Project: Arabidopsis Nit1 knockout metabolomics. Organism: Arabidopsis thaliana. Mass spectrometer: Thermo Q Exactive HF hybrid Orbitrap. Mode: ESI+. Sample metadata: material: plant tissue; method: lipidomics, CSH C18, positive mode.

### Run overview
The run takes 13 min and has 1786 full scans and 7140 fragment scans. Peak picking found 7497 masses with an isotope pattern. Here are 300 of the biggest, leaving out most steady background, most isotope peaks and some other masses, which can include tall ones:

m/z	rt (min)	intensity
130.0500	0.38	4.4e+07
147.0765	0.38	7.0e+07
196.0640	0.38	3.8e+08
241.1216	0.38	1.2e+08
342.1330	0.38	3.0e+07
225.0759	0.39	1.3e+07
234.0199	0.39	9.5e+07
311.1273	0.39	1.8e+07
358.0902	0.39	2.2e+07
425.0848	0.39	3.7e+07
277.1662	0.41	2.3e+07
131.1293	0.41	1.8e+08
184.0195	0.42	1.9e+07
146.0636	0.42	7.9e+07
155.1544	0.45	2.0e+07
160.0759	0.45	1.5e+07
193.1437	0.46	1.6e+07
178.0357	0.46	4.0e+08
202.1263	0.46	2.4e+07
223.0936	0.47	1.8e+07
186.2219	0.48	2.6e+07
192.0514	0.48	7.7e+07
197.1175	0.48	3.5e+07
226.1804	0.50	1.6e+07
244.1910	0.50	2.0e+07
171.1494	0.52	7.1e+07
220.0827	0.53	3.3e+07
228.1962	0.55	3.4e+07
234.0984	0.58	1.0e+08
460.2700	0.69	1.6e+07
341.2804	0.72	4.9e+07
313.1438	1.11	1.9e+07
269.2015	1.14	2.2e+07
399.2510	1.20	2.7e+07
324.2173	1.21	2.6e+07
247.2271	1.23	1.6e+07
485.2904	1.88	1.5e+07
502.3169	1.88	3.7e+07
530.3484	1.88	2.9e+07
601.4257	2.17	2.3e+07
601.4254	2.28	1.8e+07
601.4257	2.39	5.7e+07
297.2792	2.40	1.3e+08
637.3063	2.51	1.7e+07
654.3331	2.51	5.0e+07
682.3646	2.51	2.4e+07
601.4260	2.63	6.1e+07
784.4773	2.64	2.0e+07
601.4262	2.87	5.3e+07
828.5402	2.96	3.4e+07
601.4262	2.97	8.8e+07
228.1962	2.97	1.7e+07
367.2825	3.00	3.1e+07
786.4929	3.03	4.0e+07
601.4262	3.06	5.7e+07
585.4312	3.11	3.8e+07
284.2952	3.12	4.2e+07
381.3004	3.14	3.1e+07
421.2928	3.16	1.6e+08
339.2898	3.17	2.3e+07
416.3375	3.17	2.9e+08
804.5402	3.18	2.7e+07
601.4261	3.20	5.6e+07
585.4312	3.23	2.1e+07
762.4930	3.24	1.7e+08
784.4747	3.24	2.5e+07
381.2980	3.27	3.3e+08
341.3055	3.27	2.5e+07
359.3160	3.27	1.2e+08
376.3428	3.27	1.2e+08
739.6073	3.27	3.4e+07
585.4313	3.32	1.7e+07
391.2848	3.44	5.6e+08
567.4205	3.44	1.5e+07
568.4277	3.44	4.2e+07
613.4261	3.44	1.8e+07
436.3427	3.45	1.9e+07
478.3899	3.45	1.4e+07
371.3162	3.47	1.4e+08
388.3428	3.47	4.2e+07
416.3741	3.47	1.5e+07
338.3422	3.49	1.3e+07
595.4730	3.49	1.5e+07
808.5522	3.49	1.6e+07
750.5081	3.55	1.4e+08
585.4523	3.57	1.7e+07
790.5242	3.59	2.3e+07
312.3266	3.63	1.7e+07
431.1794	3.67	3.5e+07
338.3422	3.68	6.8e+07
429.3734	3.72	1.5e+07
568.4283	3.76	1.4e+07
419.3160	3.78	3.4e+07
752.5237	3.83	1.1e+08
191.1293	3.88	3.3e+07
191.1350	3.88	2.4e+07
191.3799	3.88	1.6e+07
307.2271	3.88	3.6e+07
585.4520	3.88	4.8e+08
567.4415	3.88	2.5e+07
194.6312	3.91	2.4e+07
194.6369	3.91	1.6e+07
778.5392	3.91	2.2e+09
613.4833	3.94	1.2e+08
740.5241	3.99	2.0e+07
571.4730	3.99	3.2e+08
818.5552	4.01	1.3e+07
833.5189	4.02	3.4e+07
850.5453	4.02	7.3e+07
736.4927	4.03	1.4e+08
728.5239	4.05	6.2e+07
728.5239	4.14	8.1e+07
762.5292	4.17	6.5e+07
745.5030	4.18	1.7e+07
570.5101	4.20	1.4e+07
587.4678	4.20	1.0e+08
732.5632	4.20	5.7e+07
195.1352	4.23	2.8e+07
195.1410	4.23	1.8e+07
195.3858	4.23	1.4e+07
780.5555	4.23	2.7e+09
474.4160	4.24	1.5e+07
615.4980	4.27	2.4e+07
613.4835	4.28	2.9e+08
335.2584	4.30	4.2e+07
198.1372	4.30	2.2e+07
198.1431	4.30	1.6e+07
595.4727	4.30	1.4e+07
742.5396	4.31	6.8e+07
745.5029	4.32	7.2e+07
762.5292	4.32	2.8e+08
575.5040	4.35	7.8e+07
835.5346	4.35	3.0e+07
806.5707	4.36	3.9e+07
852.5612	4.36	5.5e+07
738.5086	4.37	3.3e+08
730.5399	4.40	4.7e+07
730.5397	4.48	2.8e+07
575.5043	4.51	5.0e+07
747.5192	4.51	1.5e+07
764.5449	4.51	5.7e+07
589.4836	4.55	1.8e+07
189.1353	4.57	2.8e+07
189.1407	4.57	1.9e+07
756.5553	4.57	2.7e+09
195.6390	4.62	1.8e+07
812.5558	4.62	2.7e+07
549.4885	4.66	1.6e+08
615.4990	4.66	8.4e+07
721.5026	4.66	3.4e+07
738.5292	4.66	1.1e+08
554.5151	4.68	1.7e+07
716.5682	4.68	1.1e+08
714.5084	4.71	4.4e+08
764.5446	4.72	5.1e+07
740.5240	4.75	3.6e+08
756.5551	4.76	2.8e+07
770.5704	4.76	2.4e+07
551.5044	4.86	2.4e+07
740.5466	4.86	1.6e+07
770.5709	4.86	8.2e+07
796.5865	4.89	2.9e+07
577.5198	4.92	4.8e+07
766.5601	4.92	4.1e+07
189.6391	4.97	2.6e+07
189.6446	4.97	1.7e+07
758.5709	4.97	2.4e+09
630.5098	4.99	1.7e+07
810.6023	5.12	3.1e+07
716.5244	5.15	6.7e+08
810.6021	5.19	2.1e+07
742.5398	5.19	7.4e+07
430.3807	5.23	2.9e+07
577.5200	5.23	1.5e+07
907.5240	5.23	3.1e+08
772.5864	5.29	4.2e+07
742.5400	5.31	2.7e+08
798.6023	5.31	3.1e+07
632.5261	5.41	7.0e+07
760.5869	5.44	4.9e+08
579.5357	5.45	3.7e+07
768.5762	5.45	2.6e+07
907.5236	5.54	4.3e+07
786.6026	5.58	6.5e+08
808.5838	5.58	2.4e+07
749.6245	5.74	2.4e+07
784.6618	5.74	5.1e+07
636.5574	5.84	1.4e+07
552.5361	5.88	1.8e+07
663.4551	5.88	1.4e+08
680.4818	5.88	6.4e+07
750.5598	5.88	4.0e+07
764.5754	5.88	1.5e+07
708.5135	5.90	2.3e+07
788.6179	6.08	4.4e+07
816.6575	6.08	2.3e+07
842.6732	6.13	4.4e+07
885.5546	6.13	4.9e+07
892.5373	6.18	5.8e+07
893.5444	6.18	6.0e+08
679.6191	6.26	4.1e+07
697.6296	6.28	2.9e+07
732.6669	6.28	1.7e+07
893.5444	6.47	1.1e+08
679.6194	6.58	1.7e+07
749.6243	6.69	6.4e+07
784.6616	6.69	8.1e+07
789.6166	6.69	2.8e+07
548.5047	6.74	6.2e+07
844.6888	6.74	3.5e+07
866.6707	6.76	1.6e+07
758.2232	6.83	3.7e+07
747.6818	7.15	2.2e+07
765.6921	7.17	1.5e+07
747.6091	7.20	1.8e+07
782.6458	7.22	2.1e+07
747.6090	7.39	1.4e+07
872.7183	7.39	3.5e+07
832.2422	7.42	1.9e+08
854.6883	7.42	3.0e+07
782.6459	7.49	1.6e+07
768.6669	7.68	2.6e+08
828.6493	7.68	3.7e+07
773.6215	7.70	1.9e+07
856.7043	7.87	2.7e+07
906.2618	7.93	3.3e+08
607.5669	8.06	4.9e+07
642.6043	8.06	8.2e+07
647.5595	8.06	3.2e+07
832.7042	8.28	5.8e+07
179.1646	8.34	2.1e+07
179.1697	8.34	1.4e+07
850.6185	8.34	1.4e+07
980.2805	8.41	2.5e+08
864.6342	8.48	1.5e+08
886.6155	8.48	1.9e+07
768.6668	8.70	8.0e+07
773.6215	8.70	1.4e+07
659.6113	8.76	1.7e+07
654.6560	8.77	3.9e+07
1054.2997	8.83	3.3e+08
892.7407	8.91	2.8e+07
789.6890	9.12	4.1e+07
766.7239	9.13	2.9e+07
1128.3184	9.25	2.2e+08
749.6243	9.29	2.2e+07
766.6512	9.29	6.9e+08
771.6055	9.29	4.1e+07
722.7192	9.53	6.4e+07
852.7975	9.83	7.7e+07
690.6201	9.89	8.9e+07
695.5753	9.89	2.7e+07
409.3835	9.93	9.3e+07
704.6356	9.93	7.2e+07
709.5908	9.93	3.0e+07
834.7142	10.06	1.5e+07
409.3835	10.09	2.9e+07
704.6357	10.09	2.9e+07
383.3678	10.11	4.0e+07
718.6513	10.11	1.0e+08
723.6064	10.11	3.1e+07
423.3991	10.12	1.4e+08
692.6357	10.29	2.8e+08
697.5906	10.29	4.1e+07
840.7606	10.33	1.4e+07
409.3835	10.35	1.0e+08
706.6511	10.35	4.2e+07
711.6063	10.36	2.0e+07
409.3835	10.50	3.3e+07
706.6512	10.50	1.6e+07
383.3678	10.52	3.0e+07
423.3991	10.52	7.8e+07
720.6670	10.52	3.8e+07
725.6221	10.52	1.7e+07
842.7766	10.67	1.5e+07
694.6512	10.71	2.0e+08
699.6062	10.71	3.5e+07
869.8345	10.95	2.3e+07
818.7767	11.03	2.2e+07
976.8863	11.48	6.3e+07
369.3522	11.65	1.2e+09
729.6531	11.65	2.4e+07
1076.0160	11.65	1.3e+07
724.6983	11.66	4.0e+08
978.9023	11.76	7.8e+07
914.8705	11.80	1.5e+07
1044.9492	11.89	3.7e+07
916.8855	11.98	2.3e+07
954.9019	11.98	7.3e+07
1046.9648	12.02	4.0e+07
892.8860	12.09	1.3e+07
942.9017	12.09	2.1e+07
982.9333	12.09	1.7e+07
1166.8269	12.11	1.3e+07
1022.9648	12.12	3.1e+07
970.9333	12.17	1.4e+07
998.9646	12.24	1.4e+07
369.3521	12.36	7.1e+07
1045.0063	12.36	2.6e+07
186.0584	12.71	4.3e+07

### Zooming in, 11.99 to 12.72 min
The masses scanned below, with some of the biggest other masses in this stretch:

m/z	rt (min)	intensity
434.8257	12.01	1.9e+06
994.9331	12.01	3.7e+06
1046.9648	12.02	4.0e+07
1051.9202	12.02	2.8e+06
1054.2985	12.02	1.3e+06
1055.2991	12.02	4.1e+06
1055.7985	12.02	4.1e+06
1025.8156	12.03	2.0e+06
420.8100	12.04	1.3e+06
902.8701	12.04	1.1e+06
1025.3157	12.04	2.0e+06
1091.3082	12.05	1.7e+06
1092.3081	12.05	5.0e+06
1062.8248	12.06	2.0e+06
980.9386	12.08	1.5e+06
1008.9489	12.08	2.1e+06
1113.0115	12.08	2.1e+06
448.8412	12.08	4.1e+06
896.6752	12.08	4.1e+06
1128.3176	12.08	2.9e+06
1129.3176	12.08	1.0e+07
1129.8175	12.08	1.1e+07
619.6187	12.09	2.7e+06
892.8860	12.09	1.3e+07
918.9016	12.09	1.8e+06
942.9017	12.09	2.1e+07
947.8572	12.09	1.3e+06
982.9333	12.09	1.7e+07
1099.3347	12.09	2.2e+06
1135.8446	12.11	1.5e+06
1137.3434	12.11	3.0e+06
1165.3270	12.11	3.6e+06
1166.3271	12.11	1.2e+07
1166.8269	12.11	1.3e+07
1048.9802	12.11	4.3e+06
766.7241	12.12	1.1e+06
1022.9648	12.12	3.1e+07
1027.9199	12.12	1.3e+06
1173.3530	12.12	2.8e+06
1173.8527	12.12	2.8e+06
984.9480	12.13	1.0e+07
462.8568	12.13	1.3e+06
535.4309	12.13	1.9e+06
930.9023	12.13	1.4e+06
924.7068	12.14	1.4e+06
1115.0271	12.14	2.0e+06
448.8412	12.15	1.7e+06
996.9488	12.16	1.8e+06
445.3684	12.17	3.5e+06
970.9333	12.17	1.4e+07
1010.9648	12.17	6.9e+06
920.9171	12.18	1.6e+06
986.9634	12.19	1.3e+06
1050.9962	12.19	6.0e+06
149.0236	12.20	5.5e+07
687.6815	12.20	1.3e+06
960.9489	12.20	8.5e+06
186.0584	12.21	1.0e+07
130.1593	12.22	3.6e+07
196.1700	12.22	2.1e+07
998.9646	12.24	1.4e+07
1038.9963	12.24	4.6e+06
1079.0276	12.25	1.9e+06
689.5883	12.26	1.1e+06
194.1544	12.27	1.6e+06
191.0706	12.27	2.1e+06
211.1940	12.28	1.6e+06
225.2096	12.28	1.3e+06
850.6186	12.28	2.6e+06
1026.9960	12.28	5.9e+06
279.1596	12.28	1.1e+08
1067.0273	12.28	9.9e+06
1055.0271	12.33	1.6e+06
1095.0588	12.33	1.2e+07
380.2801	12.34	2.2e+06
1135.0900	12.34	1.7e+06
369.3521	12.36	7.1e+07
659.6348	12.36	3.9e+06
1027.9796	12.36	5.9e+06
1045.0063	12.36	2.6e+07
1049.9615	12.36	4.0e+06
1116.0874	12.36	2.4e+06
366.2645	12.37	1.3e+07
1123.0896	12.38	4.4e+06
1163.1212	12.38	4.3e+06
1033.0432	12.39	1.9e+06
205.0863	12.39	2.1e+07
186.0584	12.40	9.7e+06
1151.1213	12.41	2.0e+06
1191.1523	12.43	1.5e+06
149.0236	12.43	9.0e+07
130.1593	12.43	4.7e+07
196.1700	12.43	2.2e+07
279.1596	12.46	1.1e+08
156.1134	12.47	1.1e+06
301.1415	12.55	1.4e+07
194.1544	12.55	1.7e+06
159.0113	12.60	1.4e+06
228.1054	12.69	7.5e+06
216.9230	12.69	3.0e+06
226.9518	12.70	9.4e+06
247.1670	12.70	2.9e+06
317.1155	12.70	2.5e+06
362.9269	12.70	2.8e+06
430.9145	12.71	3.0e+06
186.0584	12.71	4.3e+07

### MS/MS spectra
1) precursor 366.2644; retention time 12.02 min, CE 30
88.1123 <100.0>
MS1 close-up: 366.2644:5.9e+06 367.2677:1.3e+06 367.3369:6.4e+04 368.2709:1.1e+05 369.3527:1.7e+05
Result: The ion is C21H36NO4+. This scan alone may not settle the call. Estimated probability 0.91.
Peak assignments: 88.1123: C5H14N+

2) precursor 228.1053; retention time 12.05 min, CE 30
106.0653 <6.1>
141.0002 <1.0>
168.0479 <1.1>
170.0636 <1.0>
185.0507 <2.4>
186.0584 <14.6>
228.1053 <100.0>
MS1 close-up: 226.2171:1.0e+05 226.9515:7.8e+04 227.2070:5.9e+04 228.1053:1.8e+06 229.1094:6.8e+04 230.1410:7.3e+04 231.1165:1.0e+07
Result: Precursor loses C3H6 to 186.0584. Candidate ion formulas, none certain: C11H18NO2S+ 0.79. The first would be C11H17NO2S as [M+H]+. Assuming C11H18NO2S+: assigned ions: 186.0584 C8H12NO2S+, 170.0636 C8H12NOS+, 168.0479 C8H10NOS+, 141.0002 C6H5O2S+, 106.0653 C7H8N+.

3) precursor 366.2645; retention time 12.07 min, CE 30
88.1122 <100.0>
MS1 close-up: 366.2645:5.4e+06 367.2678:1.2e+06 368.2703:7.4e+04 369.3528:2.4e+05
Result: The ion is C21H36NO4+. This scan alone may not settle the call. Estimated probability 0.92.
Peak assignments: 88.1122: C5H14N+

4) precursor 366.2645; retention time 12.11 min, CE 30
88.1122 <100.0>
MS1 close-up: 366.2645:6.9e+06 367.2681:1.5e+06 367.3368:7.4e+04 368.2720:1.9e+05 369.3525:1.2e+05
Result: Best ion formula, uncertain: C21H36NO4+. This scan alone may not settle the call. Estimated probability 0.90.
Peak assignments: 88.1122: C5H14N+

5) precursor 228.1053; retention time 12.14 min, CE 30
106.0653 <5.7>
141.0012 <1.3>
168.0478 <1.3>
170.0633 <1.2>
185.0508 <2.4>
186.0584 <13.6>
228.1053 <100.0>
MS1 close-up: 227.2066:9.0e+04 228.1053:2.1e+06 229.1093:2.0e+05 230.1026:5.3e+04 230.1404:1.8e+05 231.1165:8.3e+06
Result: Precursor loses C3H6 to 186.0584. Candidate ion formulas, none certain: C11H18NO2S+ 0.89. The first would be C11H17NO2S as [M+H]+. Assuming C11H18NO2S+: fragments: 186.0584 C8H12NO2S+, 170.0633 C8H12NOS+, 168.0478 C8H10NOS+, 141.0012 C6H5O2S+, 106.0653 C7H8N+.

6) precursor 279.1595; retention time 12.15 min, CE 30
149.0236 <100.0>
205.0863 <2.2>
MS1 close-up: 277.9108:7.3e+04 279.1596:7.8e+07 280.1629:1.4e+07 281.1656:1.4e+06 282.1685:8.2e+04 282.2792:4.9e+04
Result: Tentatively Dibutyl phthalate, CCCCOC(=O)c1ccccc1C(=O)OCCCC or a related isomer (C16H22O4, [M+H]+). Estimated probability 0.61. Likely class: Benzene and substituted derivatives.
Structure candidates for C16H22O4 [M+H]+, most likely first: 47% Dibutyl phthalate, CCCCOC(=O)c1ccccc1C(=O)OCCCC | 6% Diisobutyl phthalate, CC(C)COC(=O)c1ccccc1C(=O)OCC(C)C | 5% Octyl hydrogen phthalate, CCCCCCCCOC(=O)c1ccccc1C(=O)O | 42% none of these
Peak assignments: 149.0236: C8H5O3+

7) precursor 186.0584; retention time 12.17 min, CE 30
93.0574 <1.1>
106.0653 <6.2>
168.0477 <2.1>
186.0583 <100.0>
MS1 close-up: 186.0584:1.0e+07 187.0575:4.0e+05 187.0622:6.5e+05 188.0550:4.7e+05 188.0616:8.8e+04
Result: Best ion formula, uncertain: C8H12NO2S+. The call may need more than this one scan. Estimated probability 0.74.
Peak assignments: 186.0583: precursor | 168.0477: C8H10NOS+ (loss of H2O) | 106.0653: C7H8N+ (loss of CH4O2S) | 93.0574: C6H7N+•

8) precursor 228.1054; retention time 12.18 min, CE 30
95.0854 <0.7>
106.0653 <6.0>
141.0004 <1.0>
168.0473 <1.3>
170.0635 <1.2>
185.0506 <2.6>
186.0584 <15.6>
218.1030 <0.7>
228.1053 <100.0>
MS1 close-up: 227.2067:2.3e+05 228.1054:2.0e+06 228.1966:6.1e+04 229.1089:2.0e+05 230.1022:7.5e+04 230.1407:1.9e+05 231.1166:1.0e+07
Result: Best formula C11H17NO2S as [M+H]+; not identified further.
Peak assignments: 228.1053: precursor | 186.0584: C8H12NO2S+ (loss of C3H6) | 185.0506: C8H11NO2S+• | 170.0635: C8H12NOS+ (loss of C3H6O) | 168.0473: C8H10NOS+ (loss of C3H8O) | 141.0004: C6H5O2S+ (loss of C5H13N) | 106.0653: C7H8N+ | 95.0854: C7H11+

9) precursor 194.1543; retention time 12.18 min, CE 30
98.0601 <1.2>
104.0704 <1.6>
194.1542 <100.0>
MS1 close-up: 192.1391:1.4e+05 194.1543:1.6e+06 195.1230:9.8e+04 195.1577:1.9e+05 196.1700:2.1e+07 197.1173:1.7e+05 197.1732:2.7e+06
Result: Best ion formula, uncertain: C12H20NO+.

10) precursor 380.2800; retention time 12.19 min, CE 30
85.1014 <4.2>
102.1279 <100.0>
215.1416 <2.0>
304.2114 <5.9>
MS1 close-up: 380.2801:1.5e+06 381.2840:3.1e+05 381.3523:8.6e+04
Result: Best ion formula, uncertain: C22H38NO4+. Estimated probability 0.69.
Peak assignments: 102.1279: C6H16N+ | 85.1014: C6H13+

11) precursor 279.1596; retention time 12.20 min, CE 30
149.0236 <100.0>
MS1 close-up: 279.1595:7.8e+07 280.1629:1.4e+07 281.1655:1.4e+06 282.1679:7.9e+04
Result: Tentatively Dibutyl phthalate, CCCCOC(=O)c1ccccc1C(=O)OCCCC or a related isomer (C16H22O4, [M+H]+). Estimated probability 0.61. Likely class: Benzene and substituted derivatives.
Structure candidates for C16H22O4 [M+H]+, most likely first: 47% Dibutyl phthalate, CCCCOC(=O)c1ccccc1C(=O)OCCCC | 6% Diisobutyl phthalate, CC(C)COC(=O)c1ccccc1C(=O)OCC(C)C | 5% Octyl hydrogen phthalate, CCCCCCCCOC(=O)c1ccccc1C(=O)O | 42% none of these
Peak assignments: 149.0236: C8H5O3+

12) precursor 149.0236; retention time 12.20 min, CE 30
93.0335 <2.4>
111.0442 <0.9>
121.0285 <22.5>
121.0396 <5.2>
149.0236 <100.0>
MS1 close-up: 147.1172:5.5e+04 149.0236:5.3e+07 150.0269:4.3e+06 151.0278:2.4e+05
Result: The ion is C8H5O3+. Estimated probability 1.00.
Peak assignments: 149.0236: precursor | 121.0285: C7H5O2+ (loss of CO) | 93.0335: C6H5O+ (loss of C2O2)

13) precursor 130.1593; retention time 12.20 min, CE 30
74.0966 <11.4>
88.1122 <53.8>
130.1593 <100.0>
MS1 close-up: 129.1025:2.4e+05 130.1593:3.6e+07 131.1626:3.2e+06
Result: The ion is C8H20N+. Estimated probability 1.00.
Peak assignments: 130.1593: precursor | 88.1122: C5H14N+ (loss of C3H6) | 74.0966: C4H12N+ (loss of C4H8)

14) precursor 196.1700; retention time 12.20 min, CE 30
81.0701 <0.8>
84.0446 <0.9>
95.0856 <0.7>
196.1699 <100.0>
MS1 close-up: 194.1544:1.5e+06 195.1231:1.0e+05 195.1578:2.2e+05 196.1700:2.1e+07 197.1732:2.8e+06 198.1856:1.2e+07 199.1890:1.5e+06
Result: The ion is C12H22NO+. Estimated probability 1.00.
Peak assignments: 196.1699: precursor | 95.0856: C7H11+ | 84.0446: C4H6NO+ | 81.0701: C6H9+

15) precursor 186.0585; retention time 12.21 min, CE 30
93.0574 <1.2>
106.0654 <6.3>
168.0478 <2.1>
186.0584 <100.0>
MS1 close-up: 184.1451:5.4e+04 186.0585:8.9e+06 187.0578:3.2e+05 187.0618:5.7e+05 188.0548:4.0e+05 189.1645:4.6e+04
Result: Best ion formula, uncertain: C8H12NO2S+. The call may need more than this one scan. Estimated probability 0.82.
Peak assignments: 186.0584: precursor | 168.0478: C8H10NOS+ (loss of H2O) | 106.0654: C7H8N+ (loss of CH4O2S) | 93.0574: C6H7N+•

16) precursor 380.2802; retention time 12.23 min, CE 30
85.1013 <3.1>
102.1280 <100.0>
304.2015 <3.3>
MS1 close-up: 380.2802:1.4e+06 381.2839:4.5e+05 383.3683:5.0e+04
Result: The ion is C22H38NO4+. Estimated probability 0.94.
Peak assignments: 102.1280: C6H16N+

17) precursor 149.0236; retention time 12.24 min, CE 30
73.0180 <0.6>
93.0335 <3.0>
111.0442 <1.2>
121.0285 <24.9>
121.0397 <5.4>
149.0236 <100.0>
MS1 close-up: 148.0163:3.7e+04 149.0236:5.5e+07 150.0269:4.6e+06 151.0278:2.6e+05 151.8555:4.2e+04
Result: The ion is C8H5O3+. Estimated probability 1.00.
Peak assignments: 149.0236: precursor | 121.0285: C7H5O2+ (loss of CO) | 93.0335: C6H5O+ (loss of C2O2)

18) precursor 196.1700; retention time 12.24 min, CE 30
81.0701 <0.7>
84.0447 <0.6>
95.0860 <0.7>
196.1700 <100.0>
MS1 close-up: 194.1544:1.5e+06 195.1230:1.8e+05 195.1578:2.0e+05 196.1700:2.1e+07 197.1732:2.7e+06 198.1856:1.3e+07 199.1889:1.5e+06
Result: The ion is C12H22NO+. Estimated probability 1.00.
Peak assignments: 196.1700: precursor | 95.0860: C7H11+ | 84.0447: C4H6NO+ | 81.0701: C6H9+

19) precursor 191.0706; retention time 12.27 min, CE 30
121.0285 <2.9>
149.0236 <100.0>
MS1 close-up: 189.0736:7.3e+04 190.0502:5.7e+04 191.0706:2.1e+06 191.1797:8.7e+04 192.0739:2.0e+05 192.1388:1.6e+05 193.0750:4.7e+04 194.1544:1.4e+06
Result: The ion is C11H11O3+. Estimated probability 0.95.
Structure candidates for C11H12O4 [M+H-H2O]+, most likely first: 30% 2-propoxycarbonylbenzoic acid, CCCOC(=O)c1ccccc1C(=O)O | 70% none of these
Peak assignments: 149.0236: C8H5O3+ (loss of C3H6)

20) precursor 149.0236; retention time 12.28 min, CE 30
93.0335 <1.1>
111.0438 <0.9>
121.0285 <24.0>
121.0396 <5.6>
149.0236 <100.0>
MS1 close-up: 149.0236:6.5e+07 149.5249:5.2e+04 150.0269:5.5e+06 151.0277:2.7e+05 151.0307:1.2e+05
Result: The ion is C8H5O3+. Estimated probability 1.00.
Peak assignments: 149.0236: precursor | 121.0285: C7H5O2+ (loss of CO) | 93.0335: C6H5O+ (loss of C2O2)

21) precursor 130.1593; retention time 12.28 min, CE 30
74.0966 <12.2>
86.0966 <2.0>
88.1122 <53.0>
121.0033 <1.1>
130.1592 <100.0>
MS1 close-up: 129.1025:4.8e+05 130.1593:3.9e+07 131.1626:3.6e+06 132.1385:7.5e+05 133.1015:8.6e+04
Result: The ion is C8H20N+. Estimated probability 1.00. Likely class: Organonitrogen compounds.
Peak assignments: 130.1592: precursor | 88.1122: C5H14N+ (loss of C3H6) | 74.0966: C4H12N+ (loss of C4H8)

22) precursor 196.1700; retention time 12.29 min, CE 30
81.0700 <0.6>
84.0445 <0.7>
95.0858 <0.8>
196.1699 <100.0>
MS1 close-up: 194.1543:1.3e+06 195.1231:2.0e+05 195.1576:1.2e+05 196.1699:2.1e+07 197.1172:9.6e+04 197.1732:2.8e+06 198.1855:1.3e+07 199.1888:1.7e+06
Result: The ion is C12H22NO+. Estimated probability 1.00.
Peak assignments: 196.1699: precursor | 95.0858: C7H11+ | 84.0445: C4H6NO+ | 81.0700: C6H9+

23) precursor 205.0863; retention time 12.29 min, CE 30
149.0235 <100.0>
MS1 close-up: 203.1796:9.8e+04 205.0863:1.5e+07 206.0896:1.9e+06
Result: The ion is C12H13O3+. Estimated probability 0.97.
Peak assignments: 149.0235: C8H5O3+ (loss of C4H8)

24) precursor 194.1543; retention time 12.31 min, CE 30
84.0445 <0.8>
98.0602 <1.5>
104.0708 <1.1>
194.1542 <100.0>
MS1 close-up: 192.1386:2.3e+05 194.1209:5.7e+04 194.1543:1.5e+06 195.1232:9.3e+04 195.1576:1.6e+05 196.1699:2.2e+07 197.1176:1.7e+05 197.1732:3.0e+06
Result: The ion is C12H20NO+. Estimated probability 0.95.
Peak assignments: 194.1542: precursor | 98.0602: C5H8NO+ (loss of C7H12) | 84.0445: C4H6NO+

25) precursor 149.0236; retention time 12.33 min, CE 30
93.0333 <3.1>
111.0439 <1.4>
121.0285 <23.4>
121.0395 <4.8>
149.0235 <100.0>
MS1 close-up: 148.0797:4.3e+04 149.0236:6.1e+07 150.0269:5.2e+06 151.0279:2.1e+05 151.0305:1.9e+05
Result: The ion is C8H5O3+. Estimated probability 1.00.
Peak assignments: 149.0235: precursor | 121.0285: C7H5O2+ (loss of CO) | 93.0333: C6H5O+ (loss of C2O2)

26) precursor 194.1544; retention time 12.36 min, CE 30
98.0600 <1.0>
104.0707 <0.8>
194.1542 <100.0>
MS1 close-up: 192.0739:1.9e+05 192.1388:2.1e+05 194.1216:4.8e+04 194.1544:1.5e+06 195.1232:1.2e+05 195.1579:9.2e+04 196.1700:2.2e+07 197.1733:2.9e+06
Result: Best ion formula, uncertain: C12H20NO+. Estimated probability 0.78.
Peak assignments: 194.1542: precursor | 98.0600: C5H8NO+ (loss of C7H12)

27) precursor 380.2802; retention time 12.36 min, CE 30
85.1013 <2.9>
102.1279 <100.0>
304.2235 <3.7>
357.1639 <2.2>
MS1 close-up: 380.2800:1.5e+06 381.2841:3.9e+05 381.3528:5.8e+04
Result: Best ion formula, uncertain: C22H38NO4+. Estimated probability 0.88.
Peak assignments: 102.1279: C6H16N+

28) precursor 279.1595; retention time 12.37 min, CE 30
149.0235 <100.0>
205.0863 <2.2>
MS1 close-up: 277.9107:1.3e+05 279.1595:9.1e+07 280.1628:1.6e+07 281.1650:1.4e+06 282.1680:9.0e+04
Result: Tentatively Dibutyl phthalate, CCCCOC(=O)c1ccccc1C(=O)OCCCC or a related isomer (C16H22O4, [M+H]+). Estimated probability 0.63. Likely class: Benzene and substituted derivatives.
Structure candidates for C16H22O4 [M+H]+, most likely first: 47% Dibutyl phthalate, CCCCOC(=O)c1ccccc1C(=O)OCCCC | 6% Diisobutyl phthalate, CC(C)COC(=O)c1ccccc1C(=O)OCC(C)C | 5% Octyl hydrogen phthalate, CCCCCCCCOC(=O)c1ccccc1C(=O)O | 42% none of these
Peak assignments: 149.0235: C8H5O3+

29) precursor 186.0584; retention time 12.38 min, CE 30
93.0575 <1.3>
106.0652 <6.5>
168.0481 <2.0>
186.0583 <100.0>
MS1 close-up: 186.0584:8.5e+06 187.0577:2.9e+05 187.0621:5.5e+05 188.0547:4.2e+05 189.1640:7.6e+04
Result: Best ion formula, uncertain: C8H12NO2S+. The call may need more than this one scan. Estimated probability 0.70.
Peak assignments: 186.0583: precursor | 168.0481: C8H10NOS+ (loss of H2O) | 106.0652: C7H8N+ (loss of CH4O2S) | 93.0575: C6H7N+•

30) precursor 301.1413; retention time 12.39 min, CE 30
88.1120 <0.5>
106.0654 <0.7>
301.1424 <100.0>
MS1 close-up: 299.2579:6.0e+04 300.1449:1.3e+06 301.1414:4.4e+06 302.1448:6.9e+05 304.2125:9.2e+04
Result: The ion is C16H22NaO4+. This ion alone may not settle the call.

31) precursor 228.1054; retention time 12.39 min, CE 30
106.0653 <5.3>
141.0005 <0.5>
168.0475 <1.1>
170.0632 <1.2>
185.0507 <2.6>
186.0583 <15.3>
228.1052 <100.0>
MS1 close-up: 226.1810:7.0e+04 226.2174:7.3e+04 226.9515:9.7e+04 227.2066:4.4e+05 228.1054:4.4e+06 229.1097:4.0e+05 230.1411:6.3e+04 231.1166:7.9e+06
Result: Precursor loses C3H6 to 186.0583. Candidate ion formulas, none certain: C11H18NO2S+ 0.83. The first would be C11H17NO2S as [M+H]+. Assuming C11H18NO2S+: assigned product ions: 186.0583 C8H12NO2S+, 170.0632 C8H12NOS+, 168.0475 C8H10NOS+, 106.0653 C7H8N+.

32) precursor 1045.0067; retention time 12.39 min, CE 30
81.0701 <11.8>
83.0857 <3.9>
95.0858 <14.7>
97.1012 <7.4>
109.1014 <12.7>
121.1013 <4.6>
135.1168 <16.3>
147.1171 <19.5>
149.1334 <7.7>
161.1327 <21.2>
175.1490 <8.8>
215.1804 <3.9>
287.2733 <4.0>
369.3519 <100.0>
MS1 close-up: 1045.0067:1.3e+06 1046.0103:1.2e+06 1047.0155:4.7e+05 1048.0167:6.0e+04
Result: Small ions: 161.1327 C12H17+, 147.1171 C11H15+, 135.1168 C10H15+, 109.1014 C8H13+, 97.1012 C7H13+, 95.0858 C7H11+, 81.0701 C6H9+.

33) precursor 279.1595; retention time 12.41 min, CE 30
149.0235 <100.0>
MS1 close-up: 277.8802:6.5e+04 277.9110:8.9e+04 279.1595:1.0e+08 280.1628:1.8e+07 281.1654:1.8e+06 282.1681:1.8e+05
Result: Tentatively Dibutyl phthalate, CCCCOC(=O)c1ccccc1C(=O)OCCCC or a related isomer (C16H22O4, [M+H]+). Estimated probability 0.54. Likely class: Benzene and substituted derivatives.
Structure candidates for C16H22O4 [M+H]+, most likely first: 47% Dibutyl phthalate, CCCCOC(=O)c1ccccc1C(=O)OCCCC | 6% Diisobutyl phthalate, CC(C)COC(=O)c1ccccc1C(=O)OCC(C)C | 5% Octyl hydrogen phthalate, CCCCCCCCOC(=O)c1ccccc1C(=O)O | 42% none of these
Peak assignments: 149.0235: C8H5O3+

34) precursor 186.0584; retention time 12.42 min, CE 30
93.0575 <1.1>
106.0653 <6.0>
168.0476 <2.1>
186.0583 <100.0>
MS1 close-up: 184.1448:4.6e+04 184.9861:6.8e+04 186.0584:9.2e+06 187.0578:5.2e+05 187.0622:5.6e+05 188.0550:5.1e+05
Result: Best ion formula, uncertain: C8H12NO2S+. The call may need more than this one scan. Estimated probability 0.81.
Peak assignments: 186.0583: precursor | 168.0476: C8H10NOS+ (loss of H2O) | 106.0653: C7H8N+ (loss of CH4O2S) | 93.0575: C6H7N+•

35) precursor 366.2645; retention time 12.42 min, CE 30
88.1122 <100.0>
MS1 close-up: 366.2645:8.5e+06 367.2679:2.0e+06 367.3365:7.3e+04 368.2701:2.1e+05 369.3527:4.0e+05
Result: Best ion formula, uncertain: C21H36NO4+. Estimated probability 0.74.
Peak assignments: 88.1122: C5H14N+

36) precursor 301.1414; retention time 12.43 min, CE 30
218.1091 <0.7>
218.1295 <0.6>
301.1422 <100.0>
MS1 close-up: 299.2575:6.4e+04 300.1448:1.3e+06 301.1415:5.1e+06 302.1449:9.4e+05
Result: The ion is C16H22NaO4+. This ion alone may not settle the call.

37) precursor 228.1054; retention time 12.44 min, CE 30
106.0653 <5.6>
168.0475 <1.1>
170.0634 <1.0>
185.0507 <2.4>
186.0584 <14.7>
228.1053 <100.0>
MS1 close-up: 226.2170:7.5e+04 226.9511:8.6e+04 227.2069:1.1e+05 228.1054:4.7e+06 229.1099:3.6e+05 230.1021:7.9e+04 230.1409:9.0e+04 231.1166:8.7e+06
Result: Precursor loses C3H6 to 186.0584. Candidate ion formulas, none certain: C11H18NO2S+ 0.85. The first would be C11H17NO2S as [M+H]+. Assuming C11H18NO2S+: assigned ions: 186.0584 C8H12NO2S+, 170.0634 C8H12NOS+, 168.0475 C8H10NOS+, 106.0653 C7H8N+.

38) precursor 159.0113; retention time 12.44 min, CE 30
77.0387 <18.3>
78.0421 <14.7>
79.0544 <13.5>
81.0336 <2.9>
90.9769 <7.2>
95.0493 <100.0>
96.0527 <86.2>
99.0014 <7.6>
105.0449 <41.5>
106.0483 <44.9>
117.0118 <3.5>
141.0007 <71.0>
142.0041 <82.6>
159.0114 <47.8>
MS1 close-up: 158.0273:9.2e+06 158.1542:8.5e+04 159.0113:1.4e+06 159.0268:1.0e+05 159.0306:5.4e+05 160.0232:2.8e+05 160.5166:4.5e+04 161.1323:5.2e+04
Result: C6H6O3S, seen as [M+H]+; assigned to Benzenesulfonic acid, O=S(=O)(O)c1ccccc1. Much of the strong signal is not assigned to this ion.

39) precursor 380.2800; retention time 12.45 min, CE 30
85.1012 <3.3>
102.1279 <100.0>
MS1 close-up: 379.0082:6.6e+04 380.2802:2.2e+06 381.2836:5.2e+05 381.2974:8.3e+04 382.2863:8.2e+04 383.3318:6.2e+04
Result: Best ion formula, uncertain: C22H38NO4+. Estimated probability 0.82.
Peak assignments: 102.1279: C6H16N+

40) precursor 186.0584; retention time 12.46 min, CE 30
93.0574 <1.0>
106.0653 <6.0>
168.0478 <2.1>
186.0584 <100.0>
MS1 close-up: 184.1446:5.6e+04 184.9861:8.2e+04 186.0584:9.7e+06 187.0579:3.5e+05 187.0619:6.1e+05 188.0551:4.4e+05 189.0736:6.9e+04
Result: Best ion formula, uncertain: C8H12NO2S+. The call may need more than this one scan. Estimated probability 0.82.
Peak assignments: 186.0584: precursor | 168.0478: C8H10NOS+ (loss of H2O) | 106.0653: C7H8N+ (loss of CH4O2S) | 93.0574: C6H7N+•

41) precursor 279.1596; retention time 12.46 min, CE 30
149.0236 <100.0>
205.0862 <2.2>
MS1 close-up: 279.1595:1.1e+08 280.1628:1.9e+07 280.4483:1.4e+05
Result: Tentatively Dibutyl phthalate, CCCCOC(=O)c1ccccc1C(=O)OCCCC or a related isomer (C16H22O4, [M+H]+). Estimated probability 0.61. Likely class: Benzene and substituted derivatives.
Structure candidates for C16H22O4 [M+H]+, most likely first: 48% Dibutyl phthalate, CCCCOC(=O)c1ccccc1C(=O)OCCCC | 6% Diisobutyl phthalate, CC(C)COC(=O)c1ccccc1C(=O)OCC(C)C | 5% Octyl hydrogen phthalate, CCCCCCCCOC(=O)c1ccccc1C(=O)O | 3% Butyl isobutyl phthalate, CCCCOC(=O)c1ccccc1C(=O)OCC(C)C | 38% none of these
Peak assignments: 149.0236: C8H5O3+

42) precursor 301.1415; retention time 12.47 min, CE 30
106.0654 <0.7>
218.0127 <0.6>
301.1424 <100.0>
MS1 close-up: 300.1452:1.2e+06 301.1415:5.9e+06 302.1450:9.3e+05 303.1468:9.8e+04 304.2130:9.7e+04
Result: Best ion formula, uncertain: C16H22NaO4+. This scan alone may not settle the call.

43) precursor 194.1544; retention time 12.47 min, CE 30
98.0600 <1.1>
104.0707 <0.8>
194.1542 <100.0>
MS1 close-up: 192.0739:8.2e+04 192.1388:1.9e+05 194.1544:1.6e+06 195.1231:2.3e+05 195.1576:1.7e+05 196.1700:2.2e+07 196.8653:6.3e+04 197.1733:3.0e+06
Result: Best ion formula, uncertain: C12H20NO+. Estimated probability 0.78.
Peak assignments: 194.1542: precursor | 98.0600: C5H8NO+ (loss of C7H12)

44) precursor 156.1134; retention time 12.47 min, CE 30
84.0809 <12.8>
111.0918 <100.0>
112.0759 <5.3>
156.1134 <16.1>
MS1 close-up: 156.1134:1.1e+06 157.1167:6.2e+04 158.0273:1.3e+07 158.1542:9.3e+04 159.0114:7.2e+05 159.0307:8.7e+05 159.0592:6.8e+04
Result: Ion C7H14N3O+, likely [M+H]+ of C7H13N3O; structure open. Estimated probability 0.71. Likely class: Carboxylic acids and derivatives.
Peak assignments: 156.1134: precursor | 112.0759: C6H10NO+ (loss of CH4N2) | 111.0918: C6H11N2+ (loss of CH3NO) | 84.0809: C5H10N+ (loss of C2H4N2O)

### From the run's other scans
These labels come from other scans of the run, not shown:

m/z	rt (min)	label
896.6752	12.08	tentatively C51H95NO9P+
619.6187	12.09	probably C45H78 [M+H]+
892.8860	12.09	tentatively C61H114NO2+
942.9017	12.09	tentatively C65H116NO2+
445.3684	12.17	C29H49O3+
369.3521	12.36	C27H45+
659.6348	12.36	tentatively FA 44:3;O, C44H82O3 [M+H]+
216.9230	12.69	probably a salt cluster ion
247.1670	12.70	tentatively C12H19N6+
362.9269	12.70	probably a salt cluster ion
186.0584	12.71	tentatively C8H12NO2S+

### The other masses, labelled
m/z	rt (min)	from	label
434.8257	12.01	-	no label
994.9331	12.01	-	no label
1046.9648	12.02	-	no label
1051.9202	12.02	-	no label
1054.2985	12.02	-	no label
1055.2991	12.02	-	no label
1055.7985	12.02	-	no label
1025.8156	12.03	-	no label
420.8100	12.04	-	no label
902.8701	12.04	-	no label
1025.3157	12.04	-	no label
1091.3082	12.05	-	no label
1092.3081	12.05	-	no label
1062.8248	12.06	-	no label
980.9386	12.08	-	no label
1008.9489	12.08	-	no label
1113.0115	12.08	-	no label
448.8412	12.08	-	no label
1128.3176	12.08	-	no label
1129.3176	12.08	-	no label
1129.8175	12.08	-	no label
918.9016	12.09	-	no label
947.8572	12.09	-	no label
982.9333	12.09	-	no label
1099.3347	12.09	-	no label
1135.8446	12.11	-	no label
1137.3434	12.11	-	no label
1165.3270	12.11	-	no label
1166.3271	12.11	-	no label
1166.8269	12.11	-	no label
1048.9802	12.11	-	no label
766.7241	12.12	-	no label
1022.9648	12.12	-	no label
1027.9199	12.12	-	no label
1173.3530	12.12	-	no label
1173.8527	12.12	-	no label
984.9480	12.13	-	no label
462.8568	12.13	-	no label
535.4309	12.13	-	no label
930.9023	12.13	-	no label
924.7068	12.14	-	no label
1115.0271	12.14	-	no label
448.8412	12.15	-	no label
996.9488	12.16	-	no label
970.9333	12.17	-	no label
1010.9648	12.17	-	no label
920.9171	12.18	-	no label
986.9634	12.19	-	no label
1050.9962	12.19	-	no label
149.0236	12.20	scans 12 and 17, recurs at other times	C8H5O3+ (perhaps background, or a peak's tail)
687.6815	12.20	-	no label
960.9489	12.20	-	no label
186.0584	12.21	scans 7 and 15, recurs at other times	tentatively C8H12NO2S+ (perhaps background, or a peak's tail)
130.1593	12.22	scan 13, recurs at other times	C8H20N+ (perhaps background, or a peak's tail)
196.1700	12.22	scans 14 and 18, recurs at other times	C12H22NO+ (perhaps background, or a peak's tail)
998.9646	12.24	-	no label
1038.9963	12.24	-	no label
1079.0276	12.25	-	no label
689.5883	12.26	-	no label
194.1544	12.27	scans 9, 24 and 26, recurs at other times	tentatively C12H20NO+ (perhaps background, or a peak's tail)
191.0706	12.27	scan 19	C11H11O3+
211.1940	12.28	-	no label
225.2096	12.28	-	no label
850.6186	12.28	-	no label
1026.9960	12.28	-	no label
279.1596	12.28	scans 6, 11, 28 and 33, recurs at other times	tentatively Dibutyl phthalate or an isomer, C16H22O4 [M+H]+, usually a lab contaminant (perhaps background, or a peak's tail)
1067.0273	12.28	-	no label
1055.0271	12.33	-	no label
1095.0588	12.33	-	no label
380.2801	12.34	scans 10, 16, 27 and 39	tentatively C22H38NO4+
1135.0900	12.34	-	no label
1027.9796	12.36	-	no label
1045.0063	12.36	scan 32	no label
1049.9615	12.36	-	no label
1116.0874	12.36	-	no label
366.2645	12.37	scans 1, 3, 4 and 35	probably C21H36NO4+
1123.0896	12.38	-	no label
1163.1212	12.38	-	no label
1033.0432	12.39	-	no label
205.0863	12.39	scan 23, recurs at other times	C12H13O3+ (perhaps background, or a peak's tail)
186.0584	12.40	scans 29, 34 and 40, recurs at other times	tentatively C8H12NO2S+ (perhaps background, or a peak's tail)
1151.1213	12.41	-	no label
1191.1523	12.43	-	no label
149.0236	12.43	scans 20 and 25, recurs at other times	C8H5O3+ (perhaps background, or a peak's tail)
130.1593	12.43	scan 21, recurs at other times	C8H20N+ (perhaps background, or a peak's tail)
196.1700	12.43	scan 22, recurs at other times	C12H22NO+ (perhaps background, or a peak's tail)
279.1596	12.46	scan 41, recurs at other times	tentatively Dibutyl phthalate or an isomer, C16H22O4 [M+H]+, usually a lab contaminant (perhaps background, or a peak's tail)
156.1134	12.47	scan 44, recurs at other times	probably C7H13N3O [M+H]+ (perhaps background, or a peak's tail)
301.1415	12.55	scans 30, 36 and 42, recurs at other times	probably C16H22NaO4+ (perhaps background, or a peak's tail)
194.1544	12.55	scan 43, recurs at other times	tentatively C12H20NO+ (perhaps background, or a peak's tail)
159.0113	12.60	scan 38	likely Benzenesulfonic acid, C6H6O3S [M+H]+ (the spectrum may be mixed), usually a lab contaminant
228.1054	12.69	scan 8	probably C11H17NO2S [M+H]+
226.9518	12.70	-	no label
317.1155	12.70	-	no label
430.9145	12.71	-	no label